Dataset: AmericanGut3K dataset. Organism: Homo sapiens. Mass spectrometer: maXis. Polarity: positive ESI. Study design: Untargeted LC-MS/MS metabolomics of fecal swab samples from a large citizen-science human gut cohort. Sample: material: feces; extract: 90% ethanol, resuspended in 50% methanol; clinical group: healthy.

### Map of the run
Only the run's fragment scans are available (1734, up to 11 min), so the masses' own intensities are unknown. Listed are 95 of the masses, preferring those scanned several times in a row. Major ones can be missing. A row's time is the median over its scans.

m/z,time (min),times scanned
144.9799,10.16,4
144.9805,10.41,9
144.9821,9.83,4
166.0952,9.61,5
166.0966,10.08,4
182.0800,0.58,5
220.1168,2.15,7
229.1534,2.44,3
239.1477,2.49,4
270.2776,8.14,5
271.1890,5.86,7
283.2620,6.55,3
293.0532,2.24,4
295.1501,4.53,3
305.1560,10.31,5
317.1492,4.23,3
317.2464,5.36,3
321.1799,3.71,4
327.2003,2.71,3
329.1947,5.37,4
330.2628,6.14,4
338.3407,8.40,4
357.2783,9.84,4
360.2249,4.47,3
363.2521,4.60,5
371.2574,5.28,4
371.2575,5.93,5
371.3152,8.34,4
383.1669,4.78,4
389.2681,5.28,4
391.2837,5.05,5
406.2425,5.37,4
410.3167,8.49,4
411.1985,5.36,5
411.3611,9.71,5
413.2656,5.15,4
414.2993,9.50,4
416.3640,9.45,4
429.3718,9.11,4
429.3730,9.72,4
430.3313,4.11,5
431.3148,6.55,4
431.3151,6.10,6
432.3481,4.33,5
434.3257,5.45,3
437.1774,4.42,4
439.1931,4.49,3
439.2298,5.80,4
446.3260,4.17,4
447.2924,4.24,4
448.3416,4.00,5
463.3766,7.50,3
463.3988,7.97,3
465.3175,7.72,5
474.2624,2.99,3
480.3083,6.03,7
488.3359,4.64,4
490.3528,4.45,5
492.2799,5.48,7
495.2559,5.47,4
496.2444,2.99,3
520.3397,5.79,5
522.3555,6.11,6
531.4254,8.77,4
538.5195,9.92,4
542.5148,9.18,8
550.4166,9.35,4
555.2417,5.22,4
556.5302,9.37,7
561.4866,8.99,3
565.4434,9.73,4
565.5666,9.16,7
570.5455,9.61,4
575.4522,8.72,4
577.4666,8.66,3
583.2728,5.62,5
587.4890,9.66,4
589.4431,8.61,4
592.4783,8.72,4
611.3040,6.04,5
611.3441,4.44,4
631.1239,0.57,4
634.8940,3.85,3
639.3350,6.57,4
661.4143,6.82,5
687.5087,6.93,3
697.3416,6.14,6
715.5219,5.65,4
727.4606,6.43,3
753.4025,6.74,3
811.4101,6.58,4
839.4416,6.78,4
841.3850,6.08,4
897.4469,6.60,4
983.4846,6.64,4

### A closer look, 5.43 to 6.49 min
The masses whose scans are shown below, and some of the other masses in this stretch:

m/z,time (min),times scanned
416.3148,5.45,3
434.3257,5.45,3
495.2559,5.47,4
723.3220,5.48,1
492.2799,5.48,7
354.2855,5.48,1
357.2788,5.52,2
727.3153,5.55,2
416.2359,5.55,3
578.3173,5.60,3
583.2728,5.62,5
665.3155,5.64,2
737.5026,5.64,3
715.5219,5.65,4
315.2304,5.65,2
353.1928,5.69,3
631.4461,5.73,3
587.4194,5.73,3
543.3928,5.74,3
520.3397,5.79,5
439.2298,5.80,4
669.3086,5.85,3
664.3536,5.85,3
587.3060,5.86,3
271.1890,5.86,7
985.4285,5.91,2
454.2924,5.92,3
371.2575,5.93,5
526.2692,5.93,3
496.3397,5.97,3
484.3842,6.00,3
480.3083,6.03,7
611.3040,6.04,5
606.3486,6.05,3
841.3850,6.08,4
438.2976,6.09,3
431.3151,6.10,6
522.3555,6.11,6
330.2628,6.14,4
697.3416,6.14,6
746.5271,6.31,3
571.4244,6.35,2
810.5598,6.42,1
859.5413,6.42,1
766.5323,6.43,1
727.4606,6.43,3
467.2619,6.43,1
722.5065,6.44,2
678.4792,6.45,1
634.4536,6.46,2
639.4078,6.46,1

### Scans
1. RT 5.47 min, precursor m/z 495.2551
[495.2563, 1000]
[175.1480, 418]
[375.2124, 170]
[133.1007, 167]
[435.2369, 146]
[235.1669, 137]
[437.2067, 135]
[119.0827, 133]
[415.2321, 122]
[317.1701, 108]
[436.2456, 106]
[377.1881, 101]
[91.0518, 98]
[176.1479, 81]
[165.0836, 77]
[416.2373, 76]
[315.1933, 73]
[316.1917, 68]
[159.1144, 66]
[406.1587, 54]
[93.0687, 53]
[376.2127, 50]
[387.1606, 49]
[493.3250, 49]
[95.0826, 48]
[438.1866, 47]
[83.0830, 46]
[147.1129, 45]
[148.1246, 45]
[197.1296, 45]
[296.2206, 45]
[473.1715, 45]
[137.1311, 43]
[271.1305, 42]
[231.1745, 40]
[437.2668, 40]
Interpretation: Fragments with one fitting formula: 137.1311 C10H17+, 133.1007 C10H13+, 93.0687 C7H9+. No confident formula. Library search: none.

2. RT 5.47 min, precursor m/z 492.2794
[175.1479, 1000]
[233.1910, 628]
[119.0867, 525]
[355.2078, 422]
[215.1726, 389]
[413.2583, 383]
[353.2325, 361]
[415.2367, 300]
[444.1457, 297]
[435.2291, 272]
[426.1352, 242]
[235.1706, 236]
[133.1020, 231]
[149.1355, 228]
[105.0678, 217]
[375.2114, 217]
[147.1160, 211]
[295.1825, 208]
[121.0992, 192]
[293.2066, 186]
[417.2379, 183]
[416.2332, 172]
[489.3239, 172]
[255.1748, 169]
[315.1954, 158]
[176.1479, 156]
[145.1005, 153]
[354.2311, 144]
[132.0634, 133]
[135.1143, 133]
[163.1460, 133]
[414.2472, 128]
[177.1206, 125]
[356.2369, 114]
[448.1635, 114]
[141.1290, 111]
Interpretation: The ion is C23H42NO10+. This scan alone may not settle the call.

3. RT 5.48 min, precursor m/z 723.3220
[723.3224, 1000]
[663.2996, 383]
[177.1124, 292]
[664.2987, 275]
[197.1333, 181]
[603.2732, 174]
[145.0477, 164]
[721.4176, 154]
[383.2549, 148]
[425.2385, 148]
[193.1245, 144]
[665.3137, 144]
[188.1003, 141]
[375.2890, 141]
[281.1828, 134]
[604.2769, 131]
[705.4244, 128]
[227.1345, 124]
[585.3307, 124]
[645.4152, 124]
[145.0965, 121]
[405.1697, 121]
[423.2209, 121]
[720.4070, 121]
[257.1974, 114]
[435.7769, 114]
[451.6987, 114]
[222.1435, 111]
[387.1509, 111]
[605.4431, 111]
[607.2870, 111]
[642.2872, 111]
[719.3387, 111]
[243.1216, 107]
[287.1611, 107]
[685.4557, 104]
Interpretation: Mass differences fit C2H4O2 to 663.2996. No confident formula. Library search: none.

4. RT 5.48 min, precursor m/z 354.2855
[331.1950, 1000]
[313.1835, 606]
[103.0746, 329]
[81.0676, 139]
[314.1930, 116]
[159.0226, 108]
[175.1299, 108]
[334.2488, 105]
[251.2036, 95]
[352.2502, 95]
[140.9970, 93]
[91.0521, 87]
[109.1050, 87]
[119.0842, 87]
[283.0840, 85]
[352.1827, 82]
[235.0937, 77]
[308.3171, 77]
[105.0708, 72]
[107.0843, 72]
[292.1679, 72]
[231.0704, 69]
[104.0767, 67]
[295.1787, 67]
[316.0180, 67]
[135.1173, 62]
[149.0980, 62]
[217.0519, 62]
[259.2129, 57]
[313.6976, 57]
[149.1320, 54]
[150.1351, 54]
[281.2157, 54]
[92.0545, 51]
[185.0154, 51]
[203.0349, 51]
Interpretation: Best ion formula, uncertain: C17H40NO6+. This scan alone may not settle the call. Much of the strong signal is not assigned to this ion.

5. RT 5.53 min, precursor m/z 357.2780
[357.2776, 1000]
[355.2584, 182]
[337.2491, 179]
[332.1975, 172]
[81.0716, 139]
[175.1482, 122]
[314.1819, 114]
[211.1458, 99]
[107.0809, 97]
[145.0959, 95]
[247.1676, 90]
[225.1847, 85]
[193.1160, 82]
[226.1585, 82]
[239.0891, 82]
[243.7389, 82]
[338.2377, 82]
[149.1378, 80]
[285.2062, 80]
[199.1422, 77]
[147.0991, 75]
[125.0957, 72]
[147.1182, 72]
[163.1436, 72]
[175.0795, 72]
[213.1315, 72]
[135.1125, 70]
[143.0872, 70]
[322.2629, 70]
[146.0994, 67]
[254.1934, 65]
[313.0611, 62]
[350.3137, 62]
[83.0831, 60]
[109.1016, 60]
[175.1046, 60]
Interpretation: The ion is C24H37O2+. This scan alone may not settle the call.

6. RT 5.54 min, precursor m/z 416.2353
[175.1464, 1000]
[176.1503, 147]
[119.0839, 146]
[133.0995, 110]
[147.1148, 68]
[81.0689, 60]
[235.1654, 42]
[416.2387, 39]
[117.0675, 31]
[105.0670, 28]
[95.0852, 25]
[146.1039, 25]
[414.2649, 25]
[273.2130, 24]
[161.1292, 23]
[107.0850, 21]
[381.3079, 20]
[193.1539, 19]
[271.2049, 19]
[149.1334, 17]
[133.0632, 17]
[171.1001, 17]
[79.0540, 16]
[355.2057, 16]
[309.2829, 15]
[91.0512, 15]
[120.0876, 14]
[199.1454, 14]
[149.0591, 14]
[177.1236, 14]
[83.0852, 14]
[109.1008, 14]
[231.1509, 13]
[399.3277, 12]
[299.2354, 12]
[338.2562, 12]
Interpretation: Tentatively Cc1cc(C(C)(C)C)cc(C)c1CN1CCN(c2ccc(S(N)(=O)=O)cc2)CC1 (C23H33N3O2S, [M+H]+). Confidence 0.52.
Chance of each structure for C23H33N3O2S [M+H]+: 52% Cc1cc(C(C)(C)C)cc(C)c1CN1CCN(c2ccc(S(N)(=O)=O)cc2)CC1; 48% not listed
Fragment ions: 81.0689 = C6H9+; 119.0839 = C9H11+; 133.0995 = C10H13+; 147.1148 = C11H15+; 175.1464 = C13H19+

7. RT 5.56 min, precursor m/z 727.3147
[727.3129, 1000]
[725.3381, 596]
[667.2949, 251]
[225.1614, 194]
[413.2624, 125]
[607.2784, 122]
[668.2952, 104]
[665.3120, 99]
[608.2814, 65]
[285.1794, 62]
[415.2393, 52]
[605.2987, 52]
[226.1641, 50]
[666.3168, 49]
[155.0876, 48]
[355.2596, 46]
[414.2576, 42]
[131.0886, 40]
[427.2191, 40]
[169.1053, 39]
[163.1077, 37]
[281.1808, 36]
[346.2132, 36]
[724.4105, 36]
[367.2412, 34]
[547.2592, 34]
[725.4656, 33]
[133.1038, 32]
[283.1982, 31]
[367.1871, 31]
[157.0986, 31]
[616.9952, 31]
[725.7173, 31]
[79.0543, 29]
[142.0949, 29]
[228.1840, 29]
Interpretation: Best ion formula, uncertain: C33H52NaO16+. This ion alone may not settle the call.

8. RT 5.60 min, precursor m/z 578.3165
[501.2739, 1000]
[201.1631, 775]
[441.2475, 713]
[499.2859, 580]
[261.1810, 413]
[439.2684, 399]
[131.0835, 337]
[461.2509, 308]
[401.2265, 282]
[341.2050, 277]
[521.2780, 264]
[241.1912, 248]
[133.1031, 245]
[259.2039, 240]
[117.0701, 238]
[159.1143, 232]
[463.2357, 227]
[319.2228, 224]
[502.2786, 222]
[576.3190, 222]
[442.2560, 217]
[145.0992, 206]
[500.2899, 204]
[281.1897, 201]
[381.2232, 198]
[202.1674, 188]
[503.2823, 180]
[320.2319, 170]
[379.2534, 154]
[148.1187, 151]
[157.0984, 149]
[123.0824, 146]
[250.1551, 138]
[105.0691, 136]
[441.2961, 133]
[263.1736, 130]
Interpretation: Best ion formula, uncertain: C27H48NO12+. This scan alone may not settle the call. Confidence 0.82.
Fragment ions: 105.0691 = C8H9+; 145.0992 = C11H13+; 201.1631 = C15H21+; 250.1551 = C15H22O3+•; 259.2039 = C18H27O+; 319.2228 = C20H31O3+; 320.2319 = C20H32O3+•; 381.2232 = C21H33O6+; 442.2560 = C26H36NO5+; 461.2509 = C26H37O7+; 463.2357 = C21H37NO10+•; 499.2859 = C26H43O9+ (CH5NO3 lost); 503.2823 = C25H43O10+ (C2H5NO2 lost); 521.2780 = C24H43NO11+•

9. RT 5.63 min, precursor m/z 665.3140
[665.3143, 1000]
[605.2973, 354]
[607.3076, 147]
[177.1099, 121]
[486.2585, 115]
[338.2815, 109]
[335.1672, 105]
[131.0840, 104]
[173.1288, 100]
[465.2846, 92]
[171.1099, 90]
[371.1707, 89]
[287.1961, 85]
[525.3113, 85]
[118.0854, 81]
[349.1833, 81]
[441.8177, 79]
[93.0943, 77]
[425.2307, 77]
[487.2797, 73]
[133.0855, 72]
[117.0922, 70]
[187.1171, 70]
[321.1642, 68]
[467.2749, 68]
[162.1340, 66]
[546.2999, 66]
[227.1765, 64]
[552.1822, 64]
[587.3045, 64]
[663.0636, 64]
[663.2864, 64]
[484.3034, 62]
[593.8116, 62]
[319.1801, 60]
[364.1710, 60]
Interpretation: Fragments with one fitting formula: 133.0855 C6H13O3+, 131.0840 C10H11+, 118.0854 C5H12NO2+. Possible markers: 133.0855 (polyethylene glycol unit). No confident formula. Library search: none.

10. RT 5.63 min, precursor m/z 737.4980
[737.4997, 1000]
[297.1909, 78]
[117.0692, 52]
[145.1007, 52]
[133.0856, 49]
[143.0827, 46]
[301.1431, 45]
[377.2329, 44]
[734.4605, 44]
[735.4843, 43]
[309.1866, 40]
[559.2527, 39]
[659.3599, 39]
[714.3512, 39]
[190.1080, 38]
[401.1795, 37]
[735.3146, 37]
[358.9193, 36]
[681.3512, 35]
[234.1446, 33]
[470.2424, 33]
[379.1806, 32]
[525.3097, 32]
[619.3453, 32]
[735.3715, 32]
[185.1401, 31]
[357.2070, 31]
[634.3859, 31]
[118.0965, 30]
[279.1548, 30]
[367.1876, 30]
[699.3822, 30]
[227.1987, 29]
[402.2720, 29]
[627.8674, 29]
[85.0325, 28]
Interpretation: Best ion formula, uncertain: C36H74NaO13+. This ion alone may not settle the call.

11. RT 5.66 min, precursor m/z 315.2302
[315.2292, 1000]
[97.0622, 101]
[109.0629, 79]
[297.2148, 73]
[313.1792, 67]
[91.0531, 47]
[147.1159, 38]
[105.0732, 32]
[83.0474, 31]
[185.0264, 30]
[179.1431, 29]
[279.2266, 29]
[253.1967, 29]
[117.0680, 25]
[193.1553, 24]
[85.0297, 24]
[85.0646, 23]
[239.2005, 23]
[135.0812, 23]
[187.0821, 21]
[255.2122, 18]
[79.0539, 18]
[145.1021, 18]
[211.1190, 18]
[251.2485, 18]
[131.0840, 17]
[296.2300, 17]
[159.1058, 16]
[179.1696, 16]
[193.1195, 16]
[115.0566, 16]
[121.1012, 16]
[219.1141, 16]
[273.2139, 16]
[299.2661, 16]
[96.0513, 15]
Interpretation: The ion is C21H31O2+.

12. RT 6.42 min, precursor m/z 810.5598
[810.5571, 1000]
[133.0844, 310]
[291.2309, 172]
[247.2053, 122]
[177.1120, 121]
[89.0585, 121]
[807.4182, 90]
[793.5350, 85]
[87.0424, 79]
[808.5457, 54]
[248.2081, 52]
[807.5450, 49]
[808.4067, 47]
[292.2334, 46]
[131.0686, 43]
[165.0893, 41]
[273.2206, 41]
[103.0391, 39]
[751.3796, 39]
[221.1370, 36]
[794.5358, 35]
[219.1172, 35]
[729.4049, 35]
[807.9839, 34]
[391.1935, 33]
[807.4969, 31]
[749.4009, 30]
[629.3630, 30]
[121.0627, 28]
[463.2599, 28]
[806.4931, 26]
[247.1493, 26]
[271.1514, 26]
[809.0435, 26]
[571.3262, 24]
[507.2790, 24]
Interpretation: Fragments with one fitting formula: 89.0585 C4H9O2+. Possible markers: 89.0585 (polyethylene glycol unit). No confident formula. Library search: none.

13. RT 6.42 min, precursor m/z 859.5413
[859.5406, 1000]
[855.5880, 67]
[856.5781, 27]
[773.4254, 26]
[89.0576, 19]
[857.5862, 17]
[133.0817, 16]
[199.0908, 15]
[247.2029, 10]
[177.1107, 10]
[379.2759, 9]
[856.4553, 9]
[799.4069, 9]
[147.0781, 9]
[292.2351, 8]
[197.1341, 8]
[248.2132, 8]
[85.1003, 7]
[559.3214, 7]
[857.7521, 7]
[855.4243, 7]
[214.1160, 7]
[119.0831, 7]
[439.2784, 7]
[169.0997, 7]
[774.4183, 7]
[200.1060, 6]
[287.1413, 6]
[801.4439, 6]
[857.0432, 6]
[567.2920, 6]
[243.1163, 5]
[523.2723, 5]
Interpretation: Fragments with one fitting formula: 169.0997 C13H13+, 85.1003 C6H13+. No confident formula. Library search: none.

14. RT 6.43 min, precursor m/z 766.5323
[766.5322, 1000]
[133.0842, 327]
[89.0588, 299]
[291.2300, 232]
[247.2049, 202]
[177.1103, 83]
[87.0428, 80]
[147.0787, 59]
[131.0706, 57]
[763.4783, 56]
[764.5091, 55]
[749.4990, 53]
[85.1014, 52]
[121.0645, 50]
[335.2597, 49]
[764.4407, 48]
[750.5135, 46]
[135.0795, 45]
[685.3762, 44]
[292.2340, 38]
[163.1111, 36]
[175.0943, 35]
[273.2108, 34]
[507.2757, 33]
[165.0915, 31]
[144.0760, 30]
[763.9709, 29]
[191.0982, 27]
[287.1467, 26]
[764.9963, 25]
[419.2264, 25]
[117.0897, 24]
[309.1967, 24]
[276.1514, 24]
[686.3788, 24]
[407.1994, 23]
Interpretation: Mass differences fit NH3 to 749.4990. Fragments with one fitting formula: 163.1111 C11H15O+, 135.0795 C9H11O+, 121.0645 C8H9O+, 89.0588 C4H9O2+, 87.0428 C4H7O2+, 85.1014 C6H13+. Possible markers: 89.0588 (polyethylene glycol unit). No confident formula. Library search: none.

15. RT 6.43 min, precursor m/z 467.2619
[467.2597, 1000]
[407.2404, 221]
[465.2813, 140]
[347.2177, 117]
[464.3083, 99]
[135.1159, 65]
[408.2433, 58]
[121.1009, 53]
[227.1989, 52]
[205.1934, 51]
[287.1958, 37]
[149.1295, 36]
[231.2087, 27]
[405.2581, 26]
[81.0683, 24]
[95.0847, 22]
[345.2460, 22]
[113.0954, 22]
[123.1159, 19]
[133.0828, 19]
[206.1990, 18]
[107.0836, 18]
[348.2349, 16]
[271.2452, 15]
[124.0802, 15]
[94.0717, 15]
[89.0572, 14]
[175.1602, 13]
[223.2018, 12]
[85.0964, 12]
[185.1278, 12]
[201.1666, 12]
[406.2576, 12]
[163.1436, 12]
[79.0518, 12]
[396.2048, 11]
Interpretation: Ion C23H40NaO8+, likely [M+Na]+ of C23H40O8; structure open. This scan alone may not settle the call. Confidence 0.75.
Fragment ions: 81.0683 = C6H9+; 95.0847 = C7H11+; 113.0954 = C7H13O+; 121.1009 = C9H13+; 123.1159 = C9H15+; 135.1159 = C10H15+; 205.1934 = C15H25+; 223.2018 = C13H28NaO+; 227.1989 = C14H27O2+; 231.2087 = C17H27+; 287.1958 = C17H28NaO2+; 405.2581 = C22H38NaO5+ (CH2O3 lost); 407.2404 = C23H35O6+; 467.2597 = C23H40NaO8+ precursor

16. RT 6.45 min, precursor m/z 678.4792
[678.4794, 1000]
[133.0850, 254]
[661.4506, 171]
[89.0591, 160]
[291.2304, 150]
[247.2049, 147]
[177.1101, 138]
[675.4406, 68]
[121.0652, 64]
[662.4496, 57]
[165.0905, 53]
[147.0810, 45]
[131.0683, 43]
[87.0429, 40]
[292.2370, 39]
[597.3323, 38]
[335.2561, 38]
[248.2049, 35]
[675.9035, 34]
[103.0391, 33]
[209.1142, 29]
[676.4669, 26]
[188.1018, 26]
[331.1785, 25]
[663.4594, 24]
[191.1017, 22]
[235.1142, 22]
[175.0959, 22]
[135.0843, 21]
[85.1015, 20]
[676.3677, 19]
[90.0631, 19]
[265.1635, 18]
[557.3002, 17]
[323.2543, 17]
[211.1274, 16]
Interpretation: Mass differences fit NH3 to 661.4506. Fragments with one fitting formula: 165.0905 C10H13O2+, 133.0850 C6H13O3+, 89.0591 C4H9O2+, 87.0429 C4H7O2+. Possible markers: 133.0850 (polyethylene glycol unit), 89.0591 (polyethylene glycol unit). No confident formula. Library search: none. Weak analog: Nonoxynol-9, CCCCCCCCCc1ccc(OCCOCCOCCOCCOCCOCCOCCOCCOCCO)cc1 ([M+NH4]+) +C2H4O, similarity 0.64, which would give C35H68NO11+.

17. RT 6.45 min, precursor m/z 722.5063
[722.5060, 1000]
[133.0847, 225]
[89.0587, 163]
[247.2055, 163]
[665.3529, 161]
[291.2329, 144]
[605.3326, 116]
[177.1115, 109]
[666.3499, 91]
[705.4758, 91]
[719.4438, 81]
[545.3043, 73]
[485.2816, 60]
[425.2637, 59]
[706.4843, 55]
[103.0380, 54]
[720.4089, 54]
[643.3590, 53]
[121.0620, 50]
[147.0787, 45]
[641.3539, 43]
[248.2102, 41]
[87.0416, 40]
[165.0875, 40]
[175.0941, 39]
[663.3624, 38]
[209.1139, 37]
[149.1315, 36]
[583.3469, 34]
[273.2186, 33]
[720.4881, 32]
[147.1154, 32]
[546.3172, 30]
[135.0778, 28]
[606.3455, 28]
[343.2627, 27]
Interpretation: Mass differences fit NH3 to 705.4758. Fragments with one fitting formula: 149.1315 C11H17+, 147.1154 C11H15+, 103.0380 C4H7O3+, 89.0587 C4H9O2+. Possible markers: 89.0587 (polyethylene glycol unit). No confident formula. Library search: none.

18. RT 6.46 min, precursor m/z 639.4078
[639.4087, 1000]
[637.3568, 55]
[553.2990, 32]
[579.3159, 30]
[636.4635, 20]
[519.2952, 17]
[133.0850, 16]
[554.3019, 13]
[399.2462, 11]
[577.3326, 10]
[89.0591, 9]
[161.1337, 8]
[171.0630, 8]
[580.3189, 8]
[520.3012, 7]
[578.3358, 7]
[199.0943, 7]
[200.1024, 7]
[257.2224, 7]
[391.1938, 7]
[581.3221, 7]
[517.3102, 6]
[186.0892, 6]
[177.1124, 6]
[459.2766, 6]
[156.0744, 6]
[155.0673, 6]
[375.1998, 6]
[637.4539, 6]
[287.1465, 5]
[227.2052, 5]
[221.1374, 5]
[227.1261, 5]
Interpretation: Fragments with one fitting formula: 133.0850 C6H13O3+, 89.0591 C4H9O2+. Possible markers: 133.0850 (polyethylene glycol unit), 89.0591 (polyethylene glycol unit). No confident formula. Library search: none.

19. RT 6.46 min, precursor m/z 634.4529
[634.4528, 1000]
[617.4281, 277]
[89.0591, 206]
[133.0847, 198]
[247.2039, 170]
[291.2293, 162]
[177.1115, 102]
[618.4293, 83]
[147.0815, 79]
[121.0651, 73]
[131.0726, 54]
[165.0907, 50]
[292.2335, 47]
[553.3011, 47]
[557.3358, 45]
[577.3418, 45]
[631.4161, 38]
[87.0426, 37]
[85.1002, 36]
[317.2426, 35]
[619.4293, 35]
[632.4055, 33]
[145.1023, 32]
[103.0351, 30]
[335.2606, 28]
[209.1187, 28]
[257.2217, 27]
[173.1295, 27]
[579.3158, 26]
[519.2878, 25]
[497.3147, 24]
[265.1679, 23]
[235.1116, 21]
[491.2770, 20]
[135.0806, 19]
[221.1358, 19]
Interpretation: Fragments with one fitting formula: 89.0591 C4H9O2+, 87.0426 C4H7O2+, 85.1002 C6H13+. Possible markers: 89.0591 (polyethylene glycol unit). No confident formula. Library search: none.

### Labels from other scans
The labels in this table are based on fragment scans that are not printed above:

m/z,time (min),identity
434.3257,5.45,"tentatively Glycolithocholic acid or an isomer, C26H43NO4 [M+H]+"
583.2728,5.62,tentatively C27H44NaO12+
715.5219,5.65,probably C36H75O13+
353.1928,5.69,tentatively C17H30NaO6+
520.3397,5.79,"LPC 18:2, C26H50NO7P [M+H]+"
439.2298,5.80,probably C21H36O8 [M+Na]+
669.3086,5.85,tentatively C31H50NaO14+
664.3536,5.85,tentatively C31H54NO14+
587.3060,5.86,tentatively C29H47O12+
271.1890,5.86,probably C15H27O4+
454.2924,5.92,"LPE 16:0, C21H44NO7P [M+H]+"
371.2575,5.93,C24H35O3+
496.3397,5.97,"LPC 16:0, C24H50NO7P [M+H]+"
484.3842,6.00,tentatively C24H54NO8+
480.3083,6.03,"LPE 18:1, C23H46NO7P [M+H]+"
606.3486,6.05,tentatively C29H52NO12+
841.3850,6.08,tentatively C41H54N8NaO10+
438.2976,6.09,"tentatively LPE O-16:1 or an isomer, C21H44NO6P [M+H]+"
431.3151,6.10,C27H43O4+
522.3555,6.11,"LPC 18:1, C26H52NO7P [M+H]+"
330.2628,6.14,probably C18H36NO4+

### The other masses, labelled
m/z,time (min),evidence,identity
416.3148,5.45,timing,probably [M+H-H2O]+ of the molecule that gives 434.3257 (tentatively Glycolithocholic acid or an isomer)
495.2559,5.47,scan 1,unknown
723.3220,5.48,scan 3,unknown
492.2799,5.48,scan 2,probably C23H42NO10+
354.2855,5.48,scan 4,tentatively C17H40NO6+ (the spectrum may be mixed)
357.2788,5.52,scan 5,probably C24H37O2+
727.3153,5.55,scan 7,tentatively C33H52NaO16+
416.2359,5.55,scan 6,"tentatively Cc1cc(C(C)(C)C)cc(C)c1CN1CCN(c2ccc(S(N)(=O)=O)cc2)CC1, C23H33N3O2S [M+H]+"
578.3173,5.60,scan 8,tentatively C27H48NO12+
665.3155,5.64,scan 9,unknown
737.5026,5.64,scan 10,tentatively C36H74NaO13+
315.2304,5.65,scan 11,probably C21H31O2+
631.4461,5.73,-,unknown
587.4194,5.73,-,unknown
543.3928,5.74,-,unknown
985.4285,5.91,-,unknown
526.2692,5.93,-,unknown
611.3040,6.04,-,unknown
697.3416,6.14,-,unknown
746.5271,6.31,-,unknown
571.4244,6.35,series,"probably an ethoxylated polymer, in a series with steps of C2H4O"
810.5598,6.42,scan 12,unknown
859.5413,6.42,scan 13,unknown
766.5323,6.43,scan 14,unknown
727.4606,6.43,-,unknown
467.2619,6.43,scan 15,probably C23H40O8 [M+Na]+
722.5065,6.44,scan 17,unknown
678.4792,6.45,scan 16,unknown
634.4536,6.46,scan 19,unknown
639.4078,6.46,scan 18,unknown

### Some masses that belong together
- At 5.45 min, 2 masses probably come from one molecule, tentatively Glycolithocholic acid or an isomer (C26H43NO4): 434.3257 [M+H]+ and 416.3148 [M+H-H2O]+.